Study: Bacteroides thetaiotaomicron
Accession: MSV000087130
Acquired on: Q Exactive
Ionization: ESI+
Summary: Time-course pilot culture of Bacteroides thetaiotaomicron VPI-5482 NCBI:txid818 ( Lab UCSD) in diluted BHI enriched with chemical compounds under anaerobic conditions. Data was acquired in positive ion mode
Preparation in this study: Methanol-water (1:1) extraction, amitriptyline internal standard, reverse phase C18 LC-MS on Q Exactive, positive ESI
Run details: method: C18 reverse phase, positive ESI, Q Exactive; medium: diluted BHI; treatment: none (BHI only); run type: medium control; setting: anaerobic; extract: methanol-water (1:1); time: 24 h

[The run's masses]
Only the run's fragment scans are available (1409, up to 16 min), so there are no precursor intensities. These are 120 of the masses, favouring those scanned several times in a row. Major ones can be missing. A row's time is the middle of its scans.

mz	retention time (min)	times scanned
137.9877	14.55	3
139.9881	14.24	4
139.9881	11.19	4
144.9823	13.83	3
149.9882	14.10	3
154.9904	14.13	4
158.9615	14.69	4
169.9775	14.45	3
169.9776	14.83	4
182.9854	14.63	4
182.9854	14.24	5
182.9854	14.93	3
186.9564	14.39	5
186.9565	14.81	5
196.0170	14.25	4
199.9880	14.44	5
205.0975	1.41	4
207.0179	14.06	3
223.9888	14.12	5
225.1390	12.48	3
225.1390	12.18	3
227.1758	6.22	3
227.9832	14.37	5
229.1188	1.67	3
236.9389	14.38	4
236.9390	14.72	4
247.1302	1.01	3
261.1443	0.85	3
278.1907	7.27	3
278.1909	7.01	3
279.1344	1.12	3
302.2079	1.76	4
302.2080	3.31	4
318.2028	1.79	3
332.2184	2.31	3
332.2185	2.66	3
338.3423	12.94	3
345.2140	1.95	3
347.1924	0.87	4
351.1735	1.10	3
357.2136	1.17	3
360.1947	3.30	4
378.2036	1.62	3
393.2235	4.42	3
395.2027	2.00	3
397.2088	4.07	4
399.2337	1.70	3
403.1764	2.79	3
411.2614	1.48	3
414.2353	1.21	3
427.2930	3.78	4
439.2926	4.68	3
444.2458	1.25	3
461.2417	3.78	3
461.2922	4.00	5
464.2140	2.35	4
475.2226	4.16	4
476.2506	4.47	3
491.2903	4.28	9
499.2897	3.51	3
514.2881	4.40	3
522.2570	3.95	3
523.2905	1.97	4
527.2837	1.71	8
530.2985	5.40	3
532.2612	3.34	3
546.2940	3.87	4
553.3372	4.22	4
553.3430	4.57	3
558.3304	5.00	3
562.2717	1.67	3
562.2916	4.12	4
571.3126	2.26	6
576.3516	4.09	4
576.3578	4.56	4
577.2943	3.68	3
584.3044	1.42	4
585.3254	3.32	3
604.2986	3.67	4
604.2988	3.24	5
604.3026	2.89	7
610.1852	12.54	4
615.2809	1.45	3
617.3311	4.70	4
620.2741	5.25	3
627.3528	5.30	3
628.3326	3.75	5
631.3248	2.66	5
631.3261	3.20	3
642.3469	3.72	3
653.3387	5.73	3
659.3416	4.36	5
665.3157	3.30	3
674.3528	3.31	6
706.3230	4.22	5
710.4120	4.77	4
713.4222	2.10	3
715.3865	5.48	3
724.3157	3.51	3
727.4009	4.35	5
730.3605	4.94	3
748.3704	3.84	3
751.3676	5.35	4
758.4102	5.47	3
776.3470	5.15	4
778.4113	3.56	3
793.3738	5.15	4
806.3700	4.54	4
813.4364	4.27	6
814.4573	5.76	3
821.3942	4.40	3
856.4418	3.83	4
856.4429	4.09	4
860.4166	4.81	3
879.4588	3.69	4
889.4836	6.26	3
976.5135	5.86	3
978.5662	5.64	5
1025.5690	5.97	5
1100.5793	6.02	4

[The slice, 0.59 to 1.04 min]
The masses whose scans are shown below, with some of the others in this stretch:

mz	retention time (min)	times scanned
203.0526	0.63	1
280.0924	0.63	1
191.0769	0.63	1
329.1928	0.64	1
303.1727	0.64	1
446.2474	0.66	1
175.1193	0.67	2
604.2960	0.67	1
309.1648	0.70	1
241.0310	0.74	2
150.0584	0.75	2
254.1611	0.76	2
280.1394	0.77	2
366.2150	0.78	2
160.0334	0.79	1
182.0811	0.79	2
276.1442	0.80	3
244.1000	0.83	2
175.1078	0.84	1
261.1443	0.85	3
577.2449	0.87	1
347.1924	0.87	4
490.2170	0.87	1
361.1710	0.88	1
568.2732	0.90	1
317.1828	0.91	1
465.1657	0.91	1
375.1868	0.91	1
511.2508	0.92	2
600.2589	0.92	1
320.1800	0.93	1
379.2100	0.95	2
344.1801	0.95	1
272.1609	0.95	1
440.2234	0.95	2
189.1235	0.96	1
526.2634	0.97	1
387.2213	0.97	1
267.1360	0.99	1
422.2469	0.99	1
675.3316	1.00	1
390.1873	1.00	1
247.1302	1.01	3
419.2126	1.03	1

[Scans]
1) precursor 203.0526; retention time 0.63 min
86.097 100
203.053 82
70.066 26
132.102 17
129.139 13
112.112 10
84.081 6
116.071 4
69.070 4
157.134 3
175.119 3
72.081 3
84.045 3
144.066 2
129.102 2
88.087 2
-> Unknown.

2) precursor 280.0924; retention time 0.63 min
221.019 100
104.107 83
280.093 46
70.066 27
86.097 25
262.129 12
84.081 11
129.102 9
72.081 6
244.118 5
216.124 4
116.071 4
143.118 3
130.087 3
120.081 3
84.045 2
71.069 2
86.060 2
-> [M+Na]+ of C8H20NO6P; best candidate, uncertain: Glycero-3-phosphocholine, C[N+](C)(C)CCOP(=O)([O-])OCC(O)CO. (p = 0.68).
Possible structures for C8H20NO6P [M+Na]+ (probability):
  Glycero-3-phosphocholine, C[N+](C)(C)CCOP(=O)([O-])OCC(O)CO (68%)
  beta-glycerylphosphocholine, C[N+](C)(C)CCOP(=O)([O-])OC(CO)CO (8%)
  other (24%)
Assigned peaks:
  m/z 280.093 C8H20NNaO6P+ (precursor)
  m/z 221.019 C5H11NaO6P+ (C3H9N lost)
  m/z 104.107 C5H14NO+
  m/z 86.097 C5H12N+
  m/z 84.081 C5H10N+
  m/z 72.081 C4H10N+
  m/z 70.066 C4H8N+

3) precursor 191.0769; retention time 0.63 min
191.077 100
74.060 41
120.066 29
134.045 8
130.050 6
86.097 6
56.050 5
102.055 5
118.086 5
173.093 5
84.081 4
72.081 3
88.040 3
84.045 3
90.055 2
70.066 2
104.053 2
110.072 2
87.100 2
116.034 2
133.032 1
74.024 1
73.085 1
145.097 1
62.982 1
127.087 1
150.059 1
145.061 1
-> By mass alone: 120.066 C4H10NO3+, 90.055 C3H8NO2+, 88.040 C3H6NO2+. Ranked ion formulas (unconfirmed): C5H11N4O4+ 0.14.

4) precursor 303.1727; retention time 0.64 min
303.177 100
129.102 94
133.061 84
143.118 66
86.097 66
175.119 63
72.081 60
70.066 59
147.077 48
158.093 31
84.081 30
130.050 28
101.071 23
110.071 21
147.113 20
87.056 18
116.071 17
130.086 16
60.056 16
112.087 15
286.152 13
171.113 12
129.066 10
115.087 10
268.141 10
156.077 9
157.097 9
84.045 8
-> By mass alone: 171.113 C8H15N2O2+, 157.097 C7H13N2O2+, 147.113 C6H15N2O2+, 147.077 C5H11N2O3+, 143.118 C7H15N2O+, 130.086 C6H12NO2+, 130.050 C5H8NO3+, 129.102 C6H13N2O+, 129.066 C5H9N2O2+, 116.071 C5H10NO2+, 115.087 C5H11N2O+, 101.071 C4H9N2O+, 87.056 C3H7N2O+, 86.097 C5H12N+, 84.081 C5H10N+, 84.045 C4H6NO+, 72.081 C4H10N+, 70.066 C4H8N+. Often a marker: 86.097 (leucine or isoleucine immonium), 84.081 (lysine or pipecolate immonium), 70.066 (proline immonium); isomers are possible.

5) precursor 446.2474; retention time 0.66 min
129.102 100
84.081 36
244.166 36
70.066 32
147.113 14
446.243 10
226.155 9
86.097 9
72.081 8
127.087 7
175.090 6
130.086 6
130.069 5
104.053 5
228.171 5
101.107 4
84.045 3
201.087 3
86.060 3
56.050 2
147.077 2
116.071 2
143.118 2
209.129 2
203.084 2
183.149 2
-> Ranked ion formulas (unconfirmed): C24H36N3O3S+ 0.53. If right, neutral C24H35N3O3S, [M+H]+. Assuming C24H36N3O3S+: assigned ions: 244.166 C11H22N3O3+, 228.171 C11H22N3O2+, 226.155 C11H20N3O2+, 175.090 C7H15N2OS+, 147.113 C6H15N2O2+, 130.086 C6H12NO2+, 130.069 C6H12NS+, 129.102 C6H13N2O+, 127.087 C6H11N2O+, 104.053 C4H10NS+, 101.107 C5H13N2+, 86.097 C5H12N+, 84.081 C5H10N+, 72.081 C4H10N+, 70.066 C4H8N+.

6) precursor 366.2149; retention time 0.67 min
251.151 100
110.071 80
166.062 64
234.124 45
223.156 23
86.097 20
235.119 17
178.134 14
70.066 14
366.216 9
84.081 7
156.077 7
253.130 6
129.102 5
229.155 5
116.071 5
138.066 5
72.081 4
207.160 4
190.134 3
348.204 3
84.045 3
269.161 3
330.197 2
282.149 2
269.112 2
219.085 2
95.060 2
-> Tentatively CC(C)CC(N)C(=O)NC(Cc1cnc[nH]1)C(=O)N1CCCC1C(=O)O or a related isomer (C17H27N5O4, [M+H]+). (p = 0.53).
Possible structures for C17H27N5O4 [M+H]+ (probability):
  CC(C)CC(N)C(=O)NC(Cc1cnc[nH]1)C(=O)N1CCCC1C(=O)O (39%)
  CCC(C)C(N)C(=O)NC(Cc1cnc[nH]1)C(=O)N1CCCC1C(=O)O (17%)
  other (44%)
Assigned peaks:
  m/z 366.216 C17H28N5O4+ (precursor)
  m/z 253.130 C11H17N4O3+
  m/z 251.151 C12H19N4O2+
  m/z 235.119 C11H15N4O2+
  m/z 234.124 C12H16N3O2+
  m/z 229.155 C11H21N2O3+
  m/z 223.156 C11H19N4O+
  m/z 178.134 C10H16N3+
  m/z 166.062 C7H8N3O2+
  m/z 156.077 C6H10N3O2+
  m/z 138.066 C6H8N3O+
  m/z 129.102 C6H13N2O+
  m/z 116.071 C5H10NO2+
  m/z 110.071 C5H8N3+
  m/z 86.097 C5H12N+
  m/z 84.081 C5H10N+
  m/z 72.081 C4H10N+
  m/z 70.066 C4H8N+

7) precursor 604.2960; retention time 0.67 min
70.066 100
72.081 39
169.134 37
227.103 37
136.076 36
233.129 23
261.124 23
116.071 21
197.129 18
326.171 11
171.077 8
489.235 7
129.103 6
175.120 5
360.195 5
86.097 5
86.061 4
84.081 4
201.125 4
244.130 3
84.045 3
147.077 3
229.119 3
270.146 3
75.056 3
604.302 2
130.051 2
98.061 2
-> Likely beta-casochemotide-1, CC(C)C(NC(=O)C1CCCN1C(=O)C(N)Cc1ccc(O)cc1)C(=O)NC(CCC(=O)O)C(=O)N1CCCC1C(=O)O or a close isomer (C29H41N5O9, [M+H]+). (p = 0.76).
Assigned peaks:
  m/z 604.302 C29H42N5O9+ (precursor)
  m/z 489.235 C24H33N4O7+
  m/z 326.171 C15H24N3O5+
  m/z 261.124 C14H17N2O3+
  m/z 233.129 C13H17N2O2+
  m/z 227.103 C10H15N2O4+
  m/z 197.129 C10H17N2O2+
  m/z 175.120 C6H15N4O2+
  m/z 171.077 C7H11N2O3+
  m/z 169.134 C9H17N2O+
  m/z 136.076 C8H10NO+
  m/z 129.103 C6H13N2O+
  m/z 116.071 C5H10NO2+
  m/z 86.097 C5H12N+
  m/z 86.061 C4H8NO+
  m/z 72.081 C4H10N+
  m/z 70.066 C4H8N+

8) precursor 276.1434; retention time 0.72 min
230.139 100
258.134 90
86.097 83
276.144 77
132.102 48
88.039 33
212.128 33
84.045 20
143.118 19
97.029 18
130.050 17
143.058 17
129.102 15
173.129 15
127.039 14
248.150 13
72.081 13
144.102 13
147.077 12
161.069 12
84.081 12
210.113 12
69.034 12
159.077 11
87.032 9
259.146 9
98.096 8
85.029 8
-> C11H19N5NaO2+; most likely C11H19N5O2 as [M+Na]+. No structure assigned. Another ion of the same compound would help confirm this. (p = 0.84).
Assigned peaks:
  m/z 276.144 C11H19N5NaO2+ (precursor)
  m/z 258.134 C11H17N5NaO+ (H2O lost)
  m/z 173.129 C8H17N2O2+
  m/z 161.069 C7H10N2NaO+
  m/z 159.077 C7H10N3Na+•
  m/z 144.102 C7H14NO2+
  m/z 143.118 C7H15N2O+
  m/z 143.058 C7H8N2Na+
  m/z 132.102 C6H14NO2+
  m/z 130.050 C6H7N2Na+•
  m/z 129.102 C6H13N2O+
  m/z 127.039 C7H6NNa+•
  m/z 98.096 C6H12N+
  m/z 97.029 C5H5O2+
  m/z 88.039 C3H6NO2+
  m/z 86.097 C5H12N+
  m/z 85.029 C4H5O2+
  m/z 84.081 C5H10N+
  m/z 84.045 C4H6NO+
  m/z 72.081 C4H10N+
  m/z 69.034 C4H5O+

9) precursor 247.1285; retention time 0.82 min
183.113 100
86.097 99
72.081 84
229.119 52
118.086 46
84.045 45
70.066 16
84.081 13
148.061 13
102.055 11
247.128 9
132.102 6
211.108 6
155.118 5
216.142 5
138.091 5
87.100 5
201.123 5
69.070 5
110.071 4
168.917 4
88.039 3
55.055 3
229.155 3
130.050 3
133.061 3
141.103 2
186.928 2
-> Tentatively H-glu-val-oh, CC(C)C(NC(=O)C(N)CCC(=O)O)C(=O)O or a related isomer (C10H18N2O5, [M+H]+). (p = 0.63). Likely class: Carboxylic acids and derivatives.
Assigned peaks:
  m/z 247.128 C10H19N2O5+ (precursor)
  m/z 229.119 C10H17N2O4+ (H2O lost)
  m/z 211.108 C10H15N2O3+ (2 H2O lost)
  m/z 201.123 C9H17N2O3+ (CH2O2 lost)
  m/z 183.113 C9H15N2O2+ (CH2O2 + H2O lost)
  m/z 155.118 C8H15N2O+ (C2H4O4 lost)
  m/z 148.061 C5H10NO4+ (C5H9NO lost)
  m/z 138.091 C8H12NO+
  m/z 132.102 C6H14NO2+
  m/z 118.086 C5H12NO2+
  m/z 102.055 C4H8NO2+
  m/z 86.097 C5H12N+
  m/z 84.081 C5H10N+
  m/z 84.045 C4H6NO+
  m/z 72.081 C4H10N+
  m/z 70.066 C4H8N+
  m/z 69.070 C5H9+

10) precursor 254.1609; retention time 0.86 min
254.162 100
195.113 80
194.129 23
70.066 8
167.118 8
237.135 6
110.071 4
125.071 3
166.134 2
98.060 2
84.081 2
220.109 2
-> Tentatively Verpacamide A, NC(N)=NCCCC1NC(=O)C2CCCN2C1=O or a related isomer (C11H19N5O2, [M+H]+). (p = 0.60). Likely class: Carboxylic acids and derivatives.
Assigned peaks:
  m/z 254.162 C11H20N5O2+ (precursor)
  m/z 237.135 C11H17N4O2+ (NH3 lost)
  m/z 195.113 C10H15N2O2+ (CH5N3 lost)
  m/z 194.129 C10H16N3O+ (CH4N2O lost)
  m/z 167.118 C9H15N2O+ (C2H5N3O lost)
  m/z 110.071 C5H8N3+
  m/z 70.066 C4H8N+

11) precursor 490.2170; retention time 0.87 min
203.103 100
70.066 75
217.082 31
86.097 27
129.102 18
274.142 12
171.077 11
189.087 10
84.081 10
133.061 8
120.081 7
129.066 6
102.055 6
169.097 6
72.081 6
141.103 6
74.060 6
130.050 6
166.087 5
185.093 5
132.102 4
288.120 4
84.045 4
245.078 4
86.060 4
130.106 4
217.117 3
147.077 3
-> C19H32N5O10+; most likely C19H31N5O10 as [M+H]+. No structure assigned. A better scan would help confirm this. (p = 0.71).
Assigned peaks:
  m/z 288.120 C11H18N3O6+
  m/z 245.078 C9H13N2O6+
  m/z 217.082 C8H13N2O5+
  m/z 203.103 C8H15N2O4+
  m/z 189.087 C7H13N2O4+
  m/z 185.093 C8H13N2O3+
  m/z 171.077 C7H11N2O3+
  m/z 169.097 C8H13N2O2+
  m/z 166.087 C9H12NO2+
  m/z 141.103 C7H13N2O+
  m/z 133.061 C4H9N2O3+
  m/z 132.102 C6H14NO2+
  m/z 130.050 C5H8NO3+
  m/z 129.102 C6H13N2O+
  m/z 129.066 C5H9N2O2+
  m/z 120.081 C8H10N+
  m/z 102.055 C4H8NO2+
  m/z 86.097 C5H12N+
  m/z 84.081 C5H10N+
  m/z 84.045 C4H6NO+
  m/z 74.060 C3H8NO+
  m/z 72.081 C4H10N+
  m/z 70.066 C4H8N+

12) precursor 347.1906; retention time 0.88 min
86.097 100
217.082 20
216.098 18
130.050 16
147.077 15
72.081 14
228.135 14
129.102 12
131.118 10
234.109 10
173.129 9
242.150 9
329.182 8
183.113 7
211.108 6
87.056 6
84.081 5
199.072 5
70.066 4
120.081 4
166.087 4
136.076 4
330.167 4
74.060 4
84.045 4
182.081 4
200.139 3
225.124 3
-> By mass alone: 173.129 C8H17N2O2+, 147.077 C5H11N2O3+, 131.118 C6H15N2O+, 130.050 C5H8NO3+, 129.102 C6H13N2O+, 87.056 C3H7N2O+, 86.097 C5H12N+, 84.081 C5H10N+, 72.081 C4H10N+. Often a marker: 86.097 (leucine or isoleucine immonium); isomers are possible.

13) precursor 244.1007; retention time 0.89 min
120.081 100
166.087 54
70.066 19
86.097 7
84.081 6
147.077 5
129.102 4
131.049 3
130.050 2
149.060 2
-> Ranked ion formulas (unconfirmed): C11H18NO3S+ 0.90. If right, neutral C11H17NO3S, [M+H]+. Assuming C11H18NO3S+: assigned product ions: 166.087 C9H12NO2+, 120.081 C8H10N+, 86.097 C5H12N+, 84.081 C5H10N+, 70.066 C4H8N+.

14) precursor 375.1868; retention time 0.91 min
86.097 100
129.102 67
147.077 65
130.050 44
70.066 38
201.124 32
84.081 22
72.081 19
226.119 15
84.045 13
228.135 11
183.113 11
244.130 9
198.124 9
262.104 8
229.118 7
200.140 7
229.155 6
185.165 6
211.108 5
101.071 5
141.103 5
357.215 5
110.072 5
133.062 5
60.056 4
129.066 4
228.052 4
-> Tentatively Ile-Asp-Gln, CCC(C)C(N)C(=O)NC(CC(=O)O)C(=O)NC(CCC(N)=O)C(=O)O or a related isomer (C15H26N4O7, [M+H]+). (p = 0.51).
Assigned peaks:
  m/z 262.104 C9H16N3O6+
  m/z 244.130 C10H18N3O4+
  m/z 229.155 C11H21N2O3+
  m/z 229.118 C10H17N2O4+
  m/z 228.135 C10H18N3O3+
  m/z 226.119 C10H16N3O3+
  m/z 211.108 C10H15N2O3+
  m/z 201.124 C9H17N2O3+
  m/z 200.140 C9H18N3O2+
  m/z 198.124 C9H16N3O2+
  m/z 185.165 C10H21N2O+
  m/z 183.113 C9H15N2O2+
  m/z 147.077 C5H11N2O3+
  m/z 141.103 C7H13N2O+
  m/z 133.062 C4H9N2O3+
  m/z 130.050 C5H8NO3+
  m/z 129.102 C6H13N2O+
  m/z 129.066 C5H9N2O2+
  m/z 110.072 C5H8N3+
  m/z 101.071 C4H9N2O+
  m/z 86.097 C5H12N+
  m/z 84.081 C5H10N+
  m/z 84.045 C4H6NO+
  m/z 72.081 C4H10N+
  m/z 70.066 C4H8N+

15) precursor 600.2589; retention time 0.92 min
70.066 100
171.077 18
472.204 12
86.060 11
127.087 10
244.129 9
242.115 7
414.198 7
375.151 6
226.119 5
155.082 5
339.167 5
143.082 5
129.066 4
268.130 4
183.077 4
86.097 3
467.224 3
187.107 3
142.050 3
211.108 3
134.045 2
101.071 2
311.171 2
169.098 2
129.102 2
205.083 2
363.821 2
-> By mass alone: 171.077 C7H11N2O3+, 155.082 C7H11N2O2+, 127.087 C6H11N2O+, 86.060 C4H8NO+, 70.066 C4H8N+. Often a marker: 70.066 (proline immonium); isomers are possible.

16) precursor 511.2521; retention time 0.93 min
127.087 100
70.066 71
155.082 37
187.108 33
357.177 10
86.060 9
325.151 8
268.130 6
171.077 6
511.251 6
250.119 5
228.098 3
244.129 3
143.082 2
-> Tentatively CC(NC(=O)C1CCCN1C(=O)CNC(=O)C1CC(O)CN1C(=O)C1CCCN1C(=O)CN)C(=O)O or a related isomer (C22H34N6O8, [M+H]+). (p = 0.65).
Assigned peaks:
  m/z 511.251 C22H35N6O8+ (precursor)
  m/z 357.177 C15H25N4O6+
  m/z 325.151 C14H21N4O5+
  m/z 268.130 C12H18N3O4+
  m/z 250.119 C12H16N3O3+
  m/z 187.108 C8H15N2O3+
  m/z 171.077 C7H11N2O3+
  m/z 155.082 C7H11N2O2+
  m/z 127.087 C6H11N2O+
  m/z 86.060 C4H8NO+
  m/z 70.066 C4H8N+

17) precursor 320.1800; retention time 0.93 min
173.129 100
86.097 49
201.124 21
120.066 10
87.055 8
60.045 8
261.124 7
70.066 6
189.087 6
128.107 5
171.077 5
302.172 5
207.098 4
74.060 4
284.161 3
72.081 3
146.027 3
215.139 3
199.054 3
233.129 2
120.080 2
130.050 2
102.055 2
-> C13H26N3O6+; most likely C13H25N3O6 as [M+H]+. No structure assigned. (p = 0.97). Likely class: Polypeptides.
Assigned peaks:
  m/z 302.172 C13H24N3O5+ (H2O lost)
  m/z 207.098 C7H15N2O5+
  m/z 201.124 C9H17N2O3+
  m/z 189.087 C7H13N2O4+
  m/z 173.129 C8H17N2O2+
  m/z 171.077 C7H11N2O3+
  m/z 128.107 C7H14NO+
  m/z 120.066 C4H10NO3+
  m/z 87.055 C3H7N2O+
  m/z 86.097 C5H12N+
  m/z 70.066 C4H8N+
  m/z 60.045 C2H6NO+

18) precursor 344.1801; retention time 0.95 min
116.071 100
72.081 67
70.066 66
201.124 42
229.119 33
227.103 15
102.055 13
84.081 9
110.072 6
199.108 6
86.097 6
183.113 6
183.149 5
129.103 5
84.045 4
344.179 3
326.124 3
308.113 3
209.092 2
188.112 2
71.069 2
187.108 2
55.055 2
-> C15H26N3O6+; most likely C15H25N3O6 as [M+H]+. No structure assigned. (p = 0.90).
Assigned peaks:
  m/z 344.179 C15H26N3O6+ (precursor)
  m/z 229.119 C10H17N2O4+
  m/z 227.103 C10H15N2O4+
  m/z 201.124 C9H17N2O3+
  m/z 199.108 C9H15N2O3+
  m/z 183.149 C10H19N2O+
  m/z 183.113 C9H15N2O2+
  m/z 129.103 C6H13N2O+
  m/z 116.071 C5H10NO2+
  m/z 110.072 C5H8N3+
  m/z 102.055 C4H8NO2+
  m/z 86.097 C5H12N+
  m/z 84.081 C5H10N+
  m/z 84.045 C4H6NO+
  m/z 72.081 C4H10N+
  m/z 70.066 C4H8N+

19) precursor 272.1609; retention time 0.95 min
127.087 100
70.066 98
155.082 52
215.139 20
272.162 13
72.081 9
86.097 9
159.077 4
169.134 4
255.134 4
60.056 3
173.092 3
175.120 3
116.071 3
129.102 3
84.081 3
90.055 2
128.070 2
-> Tentatively Gly-Pro-Val, CC(C)C(NC(=O)C1CCCN1C(=O)CN)C(=O)O or a related isomer (C12H21N3O4, [M+H]+). (p = 0.68). Likely class: Polypeptides.
Assigned peaks:
  m/z 272.162 C12H22N3O4+ (precursor)
  m/z 215.139 C10H19N2O3+ (C2H3NO lost)
  m/z 159.077 C6H11N2O3+
  m/z 155.082 C7H11N2O2+
  m/z 127.087 C6H11N2O+
  m/z 86.097 C5H12N+
  m/z 72.081 C4H10N+
  m/z 70.066 C4H8N+

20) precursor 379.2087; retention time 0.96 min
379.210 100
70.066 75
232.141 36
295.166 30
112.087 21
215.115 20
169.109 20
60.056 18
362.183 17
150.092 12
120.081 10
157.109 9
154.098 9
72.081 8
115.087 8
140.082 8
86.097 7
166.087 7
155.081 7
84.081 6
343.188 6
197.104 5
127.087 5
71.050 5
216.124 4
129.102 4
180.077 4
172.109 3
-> Likely Arg-Gly-Phe, NC(N)=NCCCC(N)C(=O)NCC(=O)NC(Cc1ccccc1)C(=O)O or a close isomer (C17H26N6O4, [M+H]+). (p = 0.72).
Assigned peaks:
  m/z 379.210 C17H27N6O4+ (precursor)
  m/z 362.183 C17H24N5O4+ (NH3 lost)
  m/z 343.188 C17H23N6O2+ (2 H2O lost)
  m/z 232.141 C8H18N5O3+
  m/z 215.115 C8H15N4O3+
  m/z 197.104 C8H13N4O2+
  m/z 180.077 C8H10N3O2+
  m/z 172.109 C7H14N3O2+
  m/z 169.109 C7H13N4O+
  m/z 166.087 C9H12NO2+
  m/z 157.109 C6H13N4O+
  m/z 155.081 C7H11N2O2+
  m/z 154.098 C7H12N3O+
  m/z 150.092 C9H12NO+
  m/z 140.082 C6H10N3O+
  m/z 129.102 C6H13N2O+
  m/z 127.087 C6H11N2O+
  m/z 120.081 C8H10N+
  m/z 115.087 C5H11N2O+
  m/z 112.087 C5H10N3+
  m/z 86.097 C5H12N+
  m/z 84.081 C5H10N+
  m/z 72.081 C4H10N+
  m/z 71.050 C4H7O+
  m/z 70.066 C4H8N+

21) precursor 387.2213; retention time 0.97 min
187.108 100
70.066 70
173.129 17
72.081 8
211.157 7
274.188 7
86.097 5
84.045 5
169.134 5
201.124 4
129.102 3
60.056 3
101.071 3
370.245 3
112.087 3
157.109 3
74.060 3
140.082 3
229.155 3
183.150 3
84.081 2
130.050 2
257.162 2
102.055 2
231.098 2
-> By mass alone: 173.129 C8H17N2O2+, 86.097 C5H12N+, 72.081 C4H10N+, 70.066 C4H8N+. Often a marker: 70.066 (proline immonium); isomers are possible.

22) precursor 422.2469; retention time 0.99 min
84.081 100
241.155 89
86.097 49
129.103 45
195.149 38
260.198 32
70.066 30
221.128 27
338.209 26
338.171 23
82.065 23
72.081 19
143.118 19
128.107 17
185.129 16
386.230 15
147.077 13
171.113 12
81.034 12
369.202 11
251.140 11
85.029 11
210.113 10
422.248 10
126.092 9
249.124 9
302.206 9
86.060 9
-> By mass alone: 147.077 C5H11N2O3+, 143.118 C7H15N2O+, 129.103 C6H13N2O+, 128.107 C7H14NO+, 126.092 C7H12NO+, 86.097 C5H12N+, 86.060 C4H8NO+, 85.029 C4H5O2+, 84.081 C5H10N+, 82.065 C5H8N+, 81.034 C5H5O+, 72.081 C4H10N+, 70.066 C4H8N+. Often a marker: 86.097 (leucine or isoleucine immonium), 84.081 (lysine or pipecolate immonium), 70.066 (proline immonium); isomers are possible.

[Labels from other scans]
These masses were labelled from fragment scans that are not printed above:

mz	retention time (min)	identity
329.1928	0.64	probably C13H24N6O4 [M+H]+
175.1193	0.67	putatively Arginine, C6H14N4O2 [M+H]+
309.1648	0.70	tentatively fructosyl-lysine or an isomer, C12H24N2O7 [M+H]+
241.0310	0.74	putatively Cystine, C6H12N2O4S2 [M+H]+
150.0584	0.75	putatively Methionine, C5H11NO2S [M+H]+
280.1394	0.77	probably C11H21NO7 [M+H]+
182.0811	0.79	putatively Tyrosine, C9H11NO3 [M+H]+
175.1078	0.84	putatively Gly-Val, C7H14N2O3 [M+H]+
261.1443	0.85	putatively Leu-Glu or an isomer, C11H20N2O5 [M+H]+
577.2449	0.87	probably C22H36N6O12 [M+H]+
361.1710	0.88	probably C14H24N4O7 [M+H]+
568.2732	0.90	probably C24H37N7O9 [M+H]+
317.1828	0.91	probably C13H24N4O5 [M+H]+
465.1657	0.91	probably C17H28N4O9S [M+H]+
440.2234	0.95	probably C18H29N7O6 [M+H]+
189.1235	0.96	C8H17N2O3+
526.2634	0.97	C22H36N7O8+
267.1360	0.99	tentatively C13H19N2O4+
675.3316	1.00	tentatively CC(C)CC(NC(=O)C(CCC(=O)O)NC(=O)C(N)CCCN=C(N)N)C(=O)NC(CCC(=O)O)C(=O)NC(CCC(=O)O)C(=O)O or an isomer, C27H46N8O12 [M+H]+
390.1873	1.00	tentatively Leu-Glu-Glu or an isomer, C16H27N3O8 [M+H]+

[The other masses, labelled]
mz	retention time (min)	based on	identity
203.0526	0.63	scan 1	no label
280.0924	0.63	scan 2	tentatively Glycero-3-phosphocholine, C8H20NO6P [M+Na]+
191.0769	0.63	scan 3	no label
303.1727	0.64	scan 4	no label
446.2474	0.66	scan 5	no label
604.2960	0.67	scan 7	likely beta-casochemotide-1 or an isomer, C29H41N5O9 [M+H]+
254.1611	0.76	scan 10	tentatively Verpacamide A or an isomer, C11H19N5O2 [M+H]+
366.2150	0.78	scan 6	tentatively CC(C)CC(N)C(=O)NC(Cc1cnc[nH]1)C(=O)N1CCCC1C(=O)O or an isomer, C17H27N5O4 [M+H]+
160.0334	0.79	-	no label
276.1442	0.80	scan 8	probably C11H19N5O2 [M+Na]+
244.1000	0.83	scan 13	no label
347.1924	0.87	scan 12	no label
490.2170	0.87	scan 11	probably C19H31N5O10 [M+H]+
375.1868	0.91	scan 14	tentatively Ile-Asp-Gln or an isomer, C15H26N4O7 [M+H]+
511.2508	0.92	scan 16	tentatively CC(NC(=O)C1CCCN1C(=O)CNC(=O)C1CC(O)CN1C(=O)C1CCCN1C(=O)CN)C(=O)O or an isomer, C22H34N6O8 [M+H]+
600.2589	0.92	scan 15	no label
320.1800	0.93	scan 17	probably C13H25N3O6 [M+H]+
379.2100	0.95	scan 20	likely Arg-Gly-Phe or an isomer, C17H26N6O4 [M+H]+
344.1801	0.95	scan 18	probably C15H25N3O6 [M+H]+
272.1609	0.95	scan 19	tentatively Gly-Pro-Val or an isomer, C12H21N3O4 [M+H]+
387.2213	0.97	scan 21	no label
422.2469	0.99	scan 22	no label
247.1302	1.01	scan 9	tentatively H-glu-val-oh or an isomer, C10H18N2O5 [M+H]+
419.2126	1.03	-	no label